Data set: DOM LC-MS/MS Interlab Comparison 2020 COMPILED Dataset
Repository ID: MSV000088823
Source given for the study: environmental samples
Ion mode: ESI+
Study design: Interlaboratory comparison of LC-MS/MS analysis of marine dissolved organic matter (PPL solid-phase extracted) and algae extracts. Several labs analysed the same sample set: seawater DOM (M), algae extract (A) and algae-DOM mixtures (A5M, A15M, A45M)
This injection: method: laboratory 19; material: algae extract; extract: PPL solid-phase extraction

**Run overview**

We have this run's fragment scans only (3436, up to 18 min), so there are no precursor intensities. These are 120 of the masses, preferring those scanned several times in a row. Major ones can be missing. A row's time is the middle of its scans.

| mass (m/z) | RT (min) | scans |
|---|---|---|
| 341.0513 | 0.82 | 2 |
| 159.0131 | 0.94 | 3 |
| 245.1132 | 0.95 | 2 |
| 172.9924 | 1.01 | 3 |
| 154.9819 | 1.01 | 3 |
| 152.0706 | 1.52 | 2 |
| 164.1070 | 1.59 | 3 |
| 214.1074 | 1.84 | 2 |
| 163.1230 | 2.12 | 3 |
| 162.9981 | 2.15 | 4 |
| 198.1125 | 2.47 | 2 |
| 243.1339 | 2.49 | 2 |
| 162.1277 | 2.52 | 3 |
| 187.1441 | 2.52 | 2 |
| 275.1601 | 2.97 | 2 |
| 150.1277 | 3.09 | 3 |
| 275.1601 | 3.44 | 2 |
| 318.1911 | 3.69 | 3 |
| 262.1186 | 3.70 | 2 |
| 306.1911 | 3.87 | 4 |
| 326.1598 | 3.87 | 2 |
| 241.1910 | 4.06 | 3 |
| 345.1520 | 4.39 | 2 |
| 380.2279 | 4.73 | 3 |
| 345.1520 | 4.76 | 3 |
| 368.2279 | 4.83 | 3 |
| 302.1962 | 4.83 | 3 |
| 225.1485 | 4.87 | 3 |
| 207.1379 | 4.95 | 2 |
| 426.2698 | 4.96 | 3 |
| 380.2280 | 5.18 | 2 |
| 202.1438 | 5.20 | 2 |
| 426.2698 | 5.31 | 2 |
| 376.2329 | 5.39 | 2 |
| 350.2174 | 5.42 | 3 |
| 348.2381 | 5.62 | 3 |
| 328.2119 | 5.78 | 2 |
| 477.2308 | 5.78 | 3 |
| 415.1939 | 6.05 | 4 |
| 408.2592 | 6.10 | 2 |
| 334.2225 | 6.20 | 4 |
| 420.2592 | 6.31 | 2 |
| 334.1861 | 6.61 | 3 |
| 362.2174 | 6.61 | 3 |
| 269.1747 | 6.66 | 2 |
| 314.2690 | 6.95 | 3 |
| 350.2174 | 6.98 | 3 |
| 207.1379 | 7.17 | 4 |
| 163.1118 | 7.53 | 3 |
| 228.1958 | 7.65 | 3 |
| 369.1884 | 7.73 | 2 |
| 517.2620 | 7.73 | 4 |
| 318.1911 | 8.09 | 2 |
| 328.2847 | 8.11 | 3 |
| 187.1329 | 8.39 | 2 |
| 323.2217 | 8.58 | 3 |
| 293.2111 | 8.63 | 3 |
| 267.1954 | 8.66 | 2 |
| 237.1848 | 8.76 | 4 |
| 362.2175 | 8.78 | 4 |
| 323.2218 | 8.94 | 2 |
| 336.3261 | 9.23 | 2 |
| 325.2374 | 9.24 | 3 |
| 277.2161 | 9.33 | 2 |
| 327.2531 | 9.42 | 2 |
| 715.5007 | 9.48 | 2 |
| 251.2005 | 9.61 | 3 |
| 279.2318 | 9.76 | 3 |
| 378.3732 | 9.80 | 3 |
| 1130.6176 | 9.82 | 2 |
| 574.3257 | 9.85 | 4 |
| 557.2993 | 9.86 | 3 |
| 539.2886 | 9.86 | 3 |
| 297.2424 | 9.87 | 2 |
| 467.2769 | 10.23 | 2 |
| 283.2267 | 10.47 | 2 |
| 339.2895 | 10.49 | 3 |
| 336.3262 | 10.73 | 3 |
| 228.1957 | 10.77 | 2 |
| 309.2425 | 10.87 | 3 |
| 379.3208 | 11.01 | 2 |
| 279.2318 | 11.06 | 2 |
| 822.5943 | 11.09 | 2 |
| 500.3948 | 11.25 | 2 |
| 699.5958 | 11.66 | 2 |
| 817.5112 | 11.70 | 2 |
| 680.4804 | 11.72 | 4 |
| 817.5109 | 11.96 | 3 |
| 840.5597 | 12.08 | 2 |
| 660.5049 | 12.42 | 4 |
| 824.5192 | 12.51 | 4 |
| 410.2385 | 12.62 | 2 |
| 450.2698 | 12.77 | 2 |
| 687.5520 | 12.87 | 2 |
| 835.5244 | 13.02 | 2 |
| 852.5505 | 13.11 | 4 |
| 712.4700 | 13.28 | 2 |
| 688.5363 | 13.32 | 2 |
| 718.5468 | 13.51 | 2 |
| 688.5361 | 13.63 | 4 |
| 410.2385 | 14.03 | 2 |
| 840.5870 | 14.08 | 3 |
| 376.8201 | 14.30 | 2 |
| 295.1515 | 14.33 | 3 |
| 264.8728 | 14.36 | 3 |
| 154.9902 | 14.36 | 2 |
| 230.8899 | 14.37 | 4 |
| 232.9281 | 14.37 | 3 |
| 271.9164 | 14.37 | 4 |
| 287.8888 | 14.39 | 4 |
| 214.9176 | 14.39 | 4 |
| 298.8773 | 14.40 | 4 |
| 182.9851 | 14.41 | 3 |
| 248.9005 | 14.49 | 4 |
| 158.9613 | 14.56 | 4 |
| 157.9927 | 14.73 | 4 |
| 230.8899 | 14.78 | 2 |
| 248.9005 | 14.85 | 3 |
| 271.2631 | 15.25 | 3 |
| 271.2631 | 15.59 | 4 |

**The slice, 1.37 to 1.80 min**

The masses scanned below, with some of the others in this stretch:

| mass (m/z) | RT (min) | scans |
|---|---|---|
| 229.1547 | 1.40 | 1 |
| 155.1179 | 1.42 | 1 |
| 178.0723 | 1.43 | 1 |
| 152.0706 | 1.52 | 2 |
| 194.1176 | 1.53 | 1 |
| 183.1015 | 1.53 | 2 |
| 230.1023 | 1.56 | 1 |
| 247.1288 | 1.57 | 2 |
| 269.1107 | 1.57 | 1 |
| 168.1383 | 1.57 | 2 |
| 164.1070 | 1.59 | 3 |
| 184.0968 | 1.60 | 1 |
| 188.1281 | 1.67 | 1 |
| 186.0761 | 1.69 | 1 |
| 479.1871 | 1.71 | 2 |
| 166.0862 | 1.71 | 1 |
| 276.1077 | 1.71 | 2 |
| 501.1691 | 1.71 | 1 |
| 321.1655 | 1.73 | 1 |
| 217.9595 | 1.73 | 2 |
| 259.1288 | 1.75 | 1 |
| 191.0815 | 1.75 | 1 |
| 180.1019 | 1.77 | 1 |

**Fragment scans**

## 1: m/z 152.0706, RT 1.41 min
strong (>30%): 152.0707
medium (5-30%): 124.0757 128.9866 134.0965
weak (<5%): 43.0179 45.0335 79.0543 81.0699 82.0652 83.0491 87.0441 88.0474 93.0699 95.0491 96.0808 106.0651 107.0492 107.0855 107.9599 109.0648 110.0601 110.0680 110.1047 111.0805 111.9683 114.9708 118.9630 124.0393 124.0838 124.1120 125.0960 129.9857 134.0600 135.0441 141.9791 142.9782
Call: Composition C8H10NO2+; not identified further.

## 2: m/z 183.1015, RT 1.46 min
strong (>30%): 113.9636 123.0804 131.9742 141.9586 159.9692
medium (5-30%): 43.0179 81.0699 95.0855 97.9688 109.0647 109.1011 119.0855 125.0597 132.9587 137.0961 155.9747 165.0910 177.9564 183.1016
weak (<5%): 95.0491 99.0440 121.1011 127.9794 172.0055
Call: Composition C10H15O3+; not identified further. Another ion of the same compound would help confirm this. Some main peaks are unassigned, so the spectrum may be mixed.

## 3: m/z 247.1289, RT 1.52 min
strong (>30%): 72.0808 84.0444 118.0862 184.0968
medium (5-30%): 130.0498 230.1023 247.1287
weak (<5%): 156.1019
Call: [M+H]+ of C10H18N2O5, probably gamma-glutamylvaline, CC(C)C(NC(=O)CCC(N)C(=O)O)C(=O)O. Likely class: Carboxylic acids and derivatives.
Fragment ions:
  247.1287 C10H19N2O5+ precursor
  230.1023 C10H16NO5+ (loss of NH3)
  184.0968 C9H14NO3+ (loss of CH5NO2)
  156.1019 C8H14NO2+ (loss of C2H5NO3)
  130.0498 C5H8NO3+ from *C(=O)CCC(N)C(=O)O
  118.0862 C5H12NO2+ from *NC(C(=O)O)C(C)C
  84.0444 C4H6NO+ (loss of C6H13NO4)
  72.0808 C4H10N+ valine immonium
Ranked candidates for C10H18N2O5 [M+H]+:
  gamma-glutamylvaline, CC(C)C(NC(=O)CCC(N)C(=O)O)C(=O)O (0.71)
  2-amino-5-[[(1S)-1-carboxybutyl]amino]-5-oxopentanoic acid, CCCC(NC(=O)CCC(N)C(=O)O)C(=O)O (0.04)
  none of these (0.25)

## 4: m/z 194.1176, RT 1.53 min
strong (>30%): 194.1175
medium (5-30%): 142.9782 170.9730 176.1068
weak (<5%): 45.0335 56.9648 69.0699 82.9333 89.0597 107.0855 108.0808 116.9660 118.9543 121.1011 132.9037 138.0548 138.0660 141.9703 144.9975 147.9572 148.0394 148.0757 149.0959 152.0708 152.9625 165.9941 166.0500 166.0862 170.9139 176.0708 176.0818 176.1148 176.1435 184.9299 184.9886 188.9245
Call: Ion formula probably C11H16NO2+.

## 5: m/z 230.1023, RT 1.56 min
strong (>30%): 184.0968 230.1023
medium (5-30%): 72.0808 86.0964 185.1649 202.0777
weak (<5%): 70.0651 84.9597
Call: Appears at about the same time as scan 3, and together they fit one molecule, C10H18N2O5, as [M+H]+ there and [M+H-NH3]+ here. The ion is then C10H16NO5+.
Fragment ions:
  230.1023 C10H16NO5+ precursor
  184.0968 C9H14NO3+ (loss of CH2O2)
  86.0964 C5H12N+ (loss of C5H4O5)
  72.0808 C4H10N+ (loss of C6H6O5)
  70.0651 C4H8N+ (loss of C6H8O5)

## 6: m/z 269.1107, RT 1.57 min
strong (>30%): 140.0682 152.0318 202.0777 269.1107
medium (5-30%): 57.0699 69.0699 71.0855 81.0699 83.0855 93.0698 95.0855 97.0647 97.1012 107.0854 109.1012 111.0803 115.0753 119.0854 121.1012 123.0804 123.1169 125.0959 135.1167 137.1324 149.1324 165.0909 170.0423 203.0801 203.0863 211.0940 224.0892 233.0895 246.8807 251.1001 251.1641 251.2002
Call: Elutes with scan 3, and together they fit one molecule, C10H18N2O5, as [M+H]+ there and [M+Na]+ here. That would make the ion C10H18N2NaO5+.
Fragment ions:
  269.1107 C10H18N2NaO5+ precursor
  251.1001 C10H16N2NaO4+ (loss of H2O)
  224.0892 C9H15NNaO4+ (loss of CH3NO)
  211.0940 C9H16NaO4+ (loss of CH2N2O)
  170.0423 C5H9NNaO4+ (loss of C5H9NO)
  152.0318 C5H7NNaO3+ (loss of C5H11NO2)
  140.0682 C5H11NNaO2+ (loss of C5H7NO3)
  137.1324 C10H17+ (loss of HN2NaO5)
  135.1167 C10H15+ (loss of H3N2NaO5)
  119.0854 C9H11+
  115.0753 C6H11O2+ (loss of C4H7N2NaO3)
  111.0803 C7H11O+ (loss of C3H7N2NaO4)
  109.1012 C8H13+ (loss of C2H5N2NaO5)
  107.0854 C8H11+ (loss of C2H7N2NaO5)
  97.1012 C7H13+ (loss of C3H5N2NaO5)
  97.0647 C6H9O+ (loss of C4H9N2NaO4)
  95.0855 C7H11+ (loss of C3H7N2NaO5)
  93.0698 C7H9+ (loss of C3H9N2NaO5)
  83.0855 C6H11+ (loss of C4H7N2NaO5)
  81.0699 C6H9+ (loss of C4H9N2NaO5)
  71.0855 C5H11+ (loss of C5H7N2NaO5)
  69.0699 C5H9+
  57.0699 C4H9+
Ranked candidates for C10H18N2O5 [M+Na]+:
  gamma-glutamylvaline, CC(C)C(NC(=O)CCC(N)C(=O)O)C(=O)O (0.07)
  CC(C)C(N)C(=O)OC(=O)CCC(N)C(=O)O (0.05)
  none of these (0.88)

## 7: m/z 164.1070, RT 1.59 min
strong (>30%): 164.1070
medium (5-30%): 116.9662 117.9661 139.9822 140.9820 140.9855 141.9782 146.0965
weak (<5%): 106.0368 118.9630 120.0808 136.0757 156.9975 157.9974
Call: Ion formula probably C10H14NO+.

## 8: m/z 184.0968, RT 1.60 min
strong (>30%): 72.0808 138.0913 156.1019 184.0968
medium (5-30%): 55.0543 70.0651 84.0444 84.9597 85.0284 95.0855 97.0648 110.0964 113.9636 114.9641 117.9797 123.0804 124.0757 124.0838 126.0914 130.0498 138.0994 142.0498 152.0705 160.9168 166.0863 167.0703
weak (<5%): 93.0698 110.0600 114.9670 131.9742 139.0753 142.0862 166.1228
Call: Composition C9H14NO3+; not identified further. May be an in-source fragment.
Fragment ions:
  184.0968 C9H14NO3+ precursor
  167.0703 C9H11O3+ (loss of NH3)
  166.0863 C9H12NO2+ (loss of H2O)
  156.1019 C8H14NO2+ (loss of CO)
  152.0705 C8H10NO2+ (loss of CH4O)
  142.0862 C7H12NO2+ (loss of C2H2O)
  142.0498 C6H8NO3+ (loss of C3H6)
  139.0753 C8H11O2+ (loss of CH3NO)
  138.0913 C8H12NO+ (loss of CH2O2)
  130.0498 C5H8NO3+ (loss of C4H6)
  126.0914 C7H12NO+ (loss of C2H2O2)
  124.0757 C7H10NO+ (loss of C2H4O2)
  110.0964 C7H12N+ (loss of C2H2O3)
  110.0600 C6H8NO+ (loss of C3H6O2)
  97.0648 C6H9O+ (loss of C3H5NO2)
  95.0855 C7H11+ (loss of C2H3NO3)
  93.0698 C7H9+ (loss of C2H5NO3)
  85.0284 C4H5O2+ (loss of C5H9NO)
  84.0444 C4H6NO+ (loss of C5H8O2)
  72.0808 C4H10N+ (loss of C5H4O3)
  70.0651 C4H8N+ (loss of C5H6O3)
  55.0543 C4H7+ (loss of C5H7NO3)

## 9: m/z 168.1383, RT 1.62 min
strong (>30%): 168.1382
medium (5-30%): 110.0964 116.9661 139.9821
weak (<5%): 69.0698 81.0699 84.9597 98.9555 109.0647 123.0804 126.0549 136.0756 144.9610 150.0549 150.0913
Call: Composition C10H18NO+; not identified further. A better scan would help confirm this.

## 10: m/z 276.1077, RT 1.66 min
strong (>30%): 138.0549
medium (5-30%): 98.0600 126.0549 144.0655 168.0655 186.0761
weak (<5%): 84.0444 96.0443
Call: [M+H-H2O]+ of C11H19NO8, probably N-Acetylmuramic Acid, CC(=O)NC1C(O)OC(CO)C(O)C1OC(C)C(=O)O. Likely class: Organooxygen compounds.
Fragment ions:
  186.0761 C8H12NO4+ (loss of C3H6O3)
  168.0655 C8H10NO3+ (loss of C3H8O4)
  144.0655 C6H10NO3+ (loss of C5H8O4)
  138.0549 C7H8NO2+ (loss of C4H10O5)
  126.0549 C6H8NO2+ (loss of C5H10O5)
  98.0600 C5H8NO+ (loss of C6H10O6)
  96.0443 C5H6NO+ (loss of C6H12O6)
  84.0444 C4H6NO+ (loss of C7H12O6)
Ranked candidates:
  N-Acetylmuramic Acid, CC(=O)NC1C(O)OC(CO)C(O)C1OC(C)C(=O)O as [M+H-H2O]+ (0.77)
  CC(O)=NC1C2OCC(O2)C(O)C1OC(C)C(=O)O as [M+H]+ (0.13)
  none of these (0.10)

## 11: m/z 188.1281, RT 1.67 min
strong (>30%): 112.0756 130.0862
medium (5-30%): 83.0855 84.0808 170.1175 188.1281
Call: Level 3: related to the [M+H]+ ion of 1-Acetylpiperidine-4-carboxylic acid, CC(=O)N1CCC(C(=O)O)CC1, with +CH4 (+16.0313 Da). (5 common, 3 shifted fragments) So [M+H]+ of C9H17NO3. The formula is firmer than the structure.
Fragment ions:
  188.1281 C9H18NO3+ precursor
  170.1175 C9H16NO2+ (loss of H2O)
  130.0862 C6H12NO2+ (loss of C3H6O)
  112.0756 C6H10NO+ (loss of C3H8O2)
  84.0808 C5H10N+ (loss of C4H8O3)
  83.0855 C6H11+ (loss of C3H7NO3)

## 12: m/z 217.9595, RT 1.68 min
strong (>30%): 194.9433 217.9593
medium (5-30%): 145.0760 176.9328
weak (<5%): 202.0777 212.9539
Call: Likely salt cluster ion: C4H7NO3NaK2+.

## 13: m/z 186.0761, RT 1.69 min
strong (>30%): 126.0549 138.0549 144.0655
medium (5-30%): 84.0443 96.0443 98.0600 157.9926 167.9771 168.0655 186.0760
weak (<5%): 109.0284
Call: Composition C8H12NO4+; not identified further. Likely class: Organooxygen compounds.
Fragment ions:
  186.0760 C8H12NO4+ precursor
  168.0655 C8H10NO3+ (loss of H2O)
  144.0655 C6H10NO3+ (loss of C2H2O)
  138.0549 C7H8NO2+ (loss of CH4O2)
  126.0549 C6H8NO2+ (loss of C2H4O2)
  109.0284 C6H5O2+ (loss of C2H7NO2)
  98.0600 C5H8NO+ (loss of C3H4O3)
  96.0443 C5H6NO+ (loss of C3H6O3)
  84.0443 C4H6NO+ (loss of C4H6O3)

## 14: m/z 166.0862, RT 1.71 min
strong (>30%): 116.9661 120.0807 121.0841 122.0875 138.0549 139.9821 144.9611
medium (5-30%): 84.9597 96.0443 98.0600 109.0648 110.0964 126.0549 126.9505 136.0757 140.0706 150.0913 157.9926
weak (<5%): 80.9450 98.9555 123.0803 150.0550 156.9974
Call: Ion C9H12NO2+, likely [M+H]+ of C9H11NO2; structure open. Some main peaks are unassigned, so the spectrum may be mixed.

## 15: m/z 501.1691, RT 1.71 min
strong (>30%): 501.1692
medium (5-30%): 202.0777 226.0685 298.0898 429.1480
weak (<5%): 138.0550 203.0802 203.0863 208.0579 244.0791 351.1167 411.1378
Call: [M+Na]+ of C19H30N2O12, probably (NAG)(anNAM)-None, CC(=O)NC1C(OC2C3COC(O3)C(NC(C)=O)C2OC(C)C(=O)O)OC(CO)C(O)C1O. A better scan would help confirm this.
Fragment ions:
  501.1692 C19H30N2NaO12+ precursor
  429.1480 C16H26N2NaO10+ (loss of C3H4O2)
  411.1378 C16H24N2NaO9+ (loss of C3H6O3)
  351.1167 C14H20N2NaO7+ (loss of C5H10O5)
  298.0898 C11H17NNaO7+
  244.0791 C8H15NNaO6+
  226.0685 C8H13NNaO5+
  208.0579 C8H11NNaO4+
  203.0863 C16H11+
  138.0550 C7H8NO2+
Ranked candidates for C19H30N2O12 [M+Na]+:
  (NAG)(anNAM)-None, CC(=O)NC1C(OC2C3COC(O3)C(NC(C)=O)C2OC(C)C(=O)O)OC(CO)C(O)C1O (0.72)
  none of these (0.28)

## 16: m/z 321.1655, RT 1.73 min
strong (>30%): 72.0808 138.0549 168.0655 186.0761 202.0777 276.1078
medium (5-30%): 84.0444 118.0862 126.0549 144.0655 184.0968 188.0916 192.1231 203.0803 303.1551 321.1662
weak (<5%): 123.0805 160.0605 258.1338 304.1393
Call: Ion C13H25N2O7+, likely [M+H]+ of C13H24N2O7; structure open.
Fragment ions:
  321.1662 C13H25N2O7+ precursor
  304.1393 C13H22NO7+ (loss of NH3)
  303.1551 C13H23N2O6+ (loss of H2O)
  276.1078 C11H18NO7+ (loss of C2H7N)
  258.1338 C12H20NO5+ (loss of CH5NO2)
  192.1231 C8H18NO4+ (loss of C5H7NO3)
  188.0916 C8H14NO4+ (loss of C5H11NO3)
  186.0761 C8H12NO4+ (loss of C5H13NO3)
  184.0968 C9H14NO3+ (loss of C4H11NO4)
  168.0655 C8H10NO3+
  160.0605 C6H10NO4+ (loss of C7H15NO3)
  144.0655 C6H10NO3+ (loss of C7H15NO4)
  138.0549 C7H8NO2+
  126.0549 C6H8NO2+ (loss of C7H17NO5)
  118.0862 C5H12NO2+
  84.0444 C4H6NO+
  72.0808 C4H10N+

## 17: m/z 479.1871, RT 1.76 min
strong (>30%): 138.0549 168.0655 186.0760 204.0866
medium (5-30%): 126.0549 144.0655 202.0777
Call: Elutes with scan 15, and together they fit one molecule, C19H30N2O12, as [M+Na]+ there and [M+H]+ here. Without that clue: [M+H-H2O]+ of C19H32N2O13; probably (NAG)(NAM)-None, CC(=O)NC1C(OC2C(CO)OC(O)C(NC(C)=O)C2OC(C)C(=O)O)OC(CO)C(O)C1O or a near isomer. Likely class: Organooxygen compounds.
Fragment ions:
  204.0866 C8H14NO5+
  186.0760 C8H12NO4+
  168.0655 C8H10NO3+
  144.0655 C6H10NO3+
  138.0549 C7H8NO2+
  126.0549 C6H8NO2+
Ranked candidates:
  (NAG)(NAM)-None, CC(=O)NC1C(OC2C(CO)OC(O)C(NC(C)=O)C2OC(C)C(=O)O)OC(CO)C(O)C1O as [M+H-H2O]+ (0.48)
  (NAG)(anNAM)-None, CC(=O)NC1C(OC2C3COC(O3)C(NC(C)=O)C2OC(C)C(=O)O)OC(CO)C(O)C1O as [M+H]+ (0.07)
  beta-MurNAc-(1->4)-GlcpNAc, CC(=O)NC1C(O)OC(CO)C(OC2OC(CO)C(O)C(OC(C)C(=O)O)C2NC(C)=O)C1O as [M+H-H2O]+ (0.07)
  CC(=O)NC1C(OC(=O)C(C)OC2C(O)C(CO)OC(O)C2NC(C)=O)OC(CO)C(O)C1O as [M+H-H2O]+ (0.03)
  none of these (0.35)

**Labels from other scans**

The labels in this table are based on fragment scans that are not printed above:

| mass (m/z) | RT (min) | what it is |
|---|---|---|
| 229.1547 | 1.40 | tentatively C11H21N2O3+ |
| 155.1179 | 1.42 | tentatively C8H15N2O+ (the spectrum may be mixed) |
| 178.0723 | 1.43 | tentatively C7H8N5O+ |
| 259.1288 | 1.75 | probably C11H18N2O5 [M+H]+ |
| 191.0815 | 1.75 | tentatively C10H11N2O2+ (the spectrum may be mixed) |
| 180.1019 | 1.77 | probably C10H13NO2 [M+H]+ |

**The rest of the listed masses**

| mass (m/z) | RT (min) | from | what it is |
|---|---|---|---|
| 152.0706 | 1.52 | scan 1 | probably C8H10NO2+ |
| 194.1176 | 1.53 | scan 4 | tentatively C11H16NO2+ |
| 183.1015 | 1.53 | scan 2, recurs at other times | probably C10H15O3+ (the spectrum may be mixed) (perhaps background, or a peak's tail) |
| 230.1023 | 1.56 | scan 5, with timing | probably [M+H-NH3]+ of the molecule that gives 247.1288 (likely gamma-glutamylvaline) |
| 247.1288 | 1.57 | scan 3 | likely gamma-glutamylvaline, C10H18N2O5 [M+H]+ |
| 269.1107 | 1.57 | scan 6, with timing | probably [M+Na]+ of the molecule that gives 247.1288 (likely gamma-glutamylvaline) |
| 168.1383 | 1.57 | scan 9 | probably C10H18NO+ |
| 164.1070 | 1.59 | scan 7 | tentatively C10H14NO+ |
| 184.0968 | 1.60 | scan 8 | C9H14NO3+ |
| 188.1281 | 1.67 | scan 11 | probably C9H17NO3 [M+H]+ |
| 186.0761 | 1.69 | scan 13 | C8H12NO4+ |
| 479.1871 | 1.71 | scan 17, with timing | likely (NAG)(NAM)-None or an isomer, C19H32N2O13 [M+H-H2O]+, though it may just be [M+H]+ of the molecule that gives 501.1691 (likely (NAG)(anNAM)-None) |
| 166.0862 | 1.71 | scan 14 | probably C9H11NO2 [M+H]+ (the spectrum may be mixed) |
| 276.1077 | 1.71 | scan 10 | likely N-Acetylmuramic Acid, C11H19NO8 [M+H-H2O]+ |
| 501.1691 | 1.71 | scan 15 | likely (NAG)(anNAM)-None, C19H30N2O12 [M+Na]+ |
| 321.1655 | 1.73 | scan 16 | probably C13H24N2O7 [M+H]+ |
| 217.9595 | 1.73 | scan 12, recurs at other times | probably a salt cluster ion (perhaps background, or a peak's tail) |

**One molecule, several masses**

- At 1.57 min, 3 masses probably come from one molecule, likely gamma-glutamylvaline (C10H18N2O5): 247.1288 [M+H]+, 269.1107 [M+Na]+ and 230.1023 [M+H-NH3]+.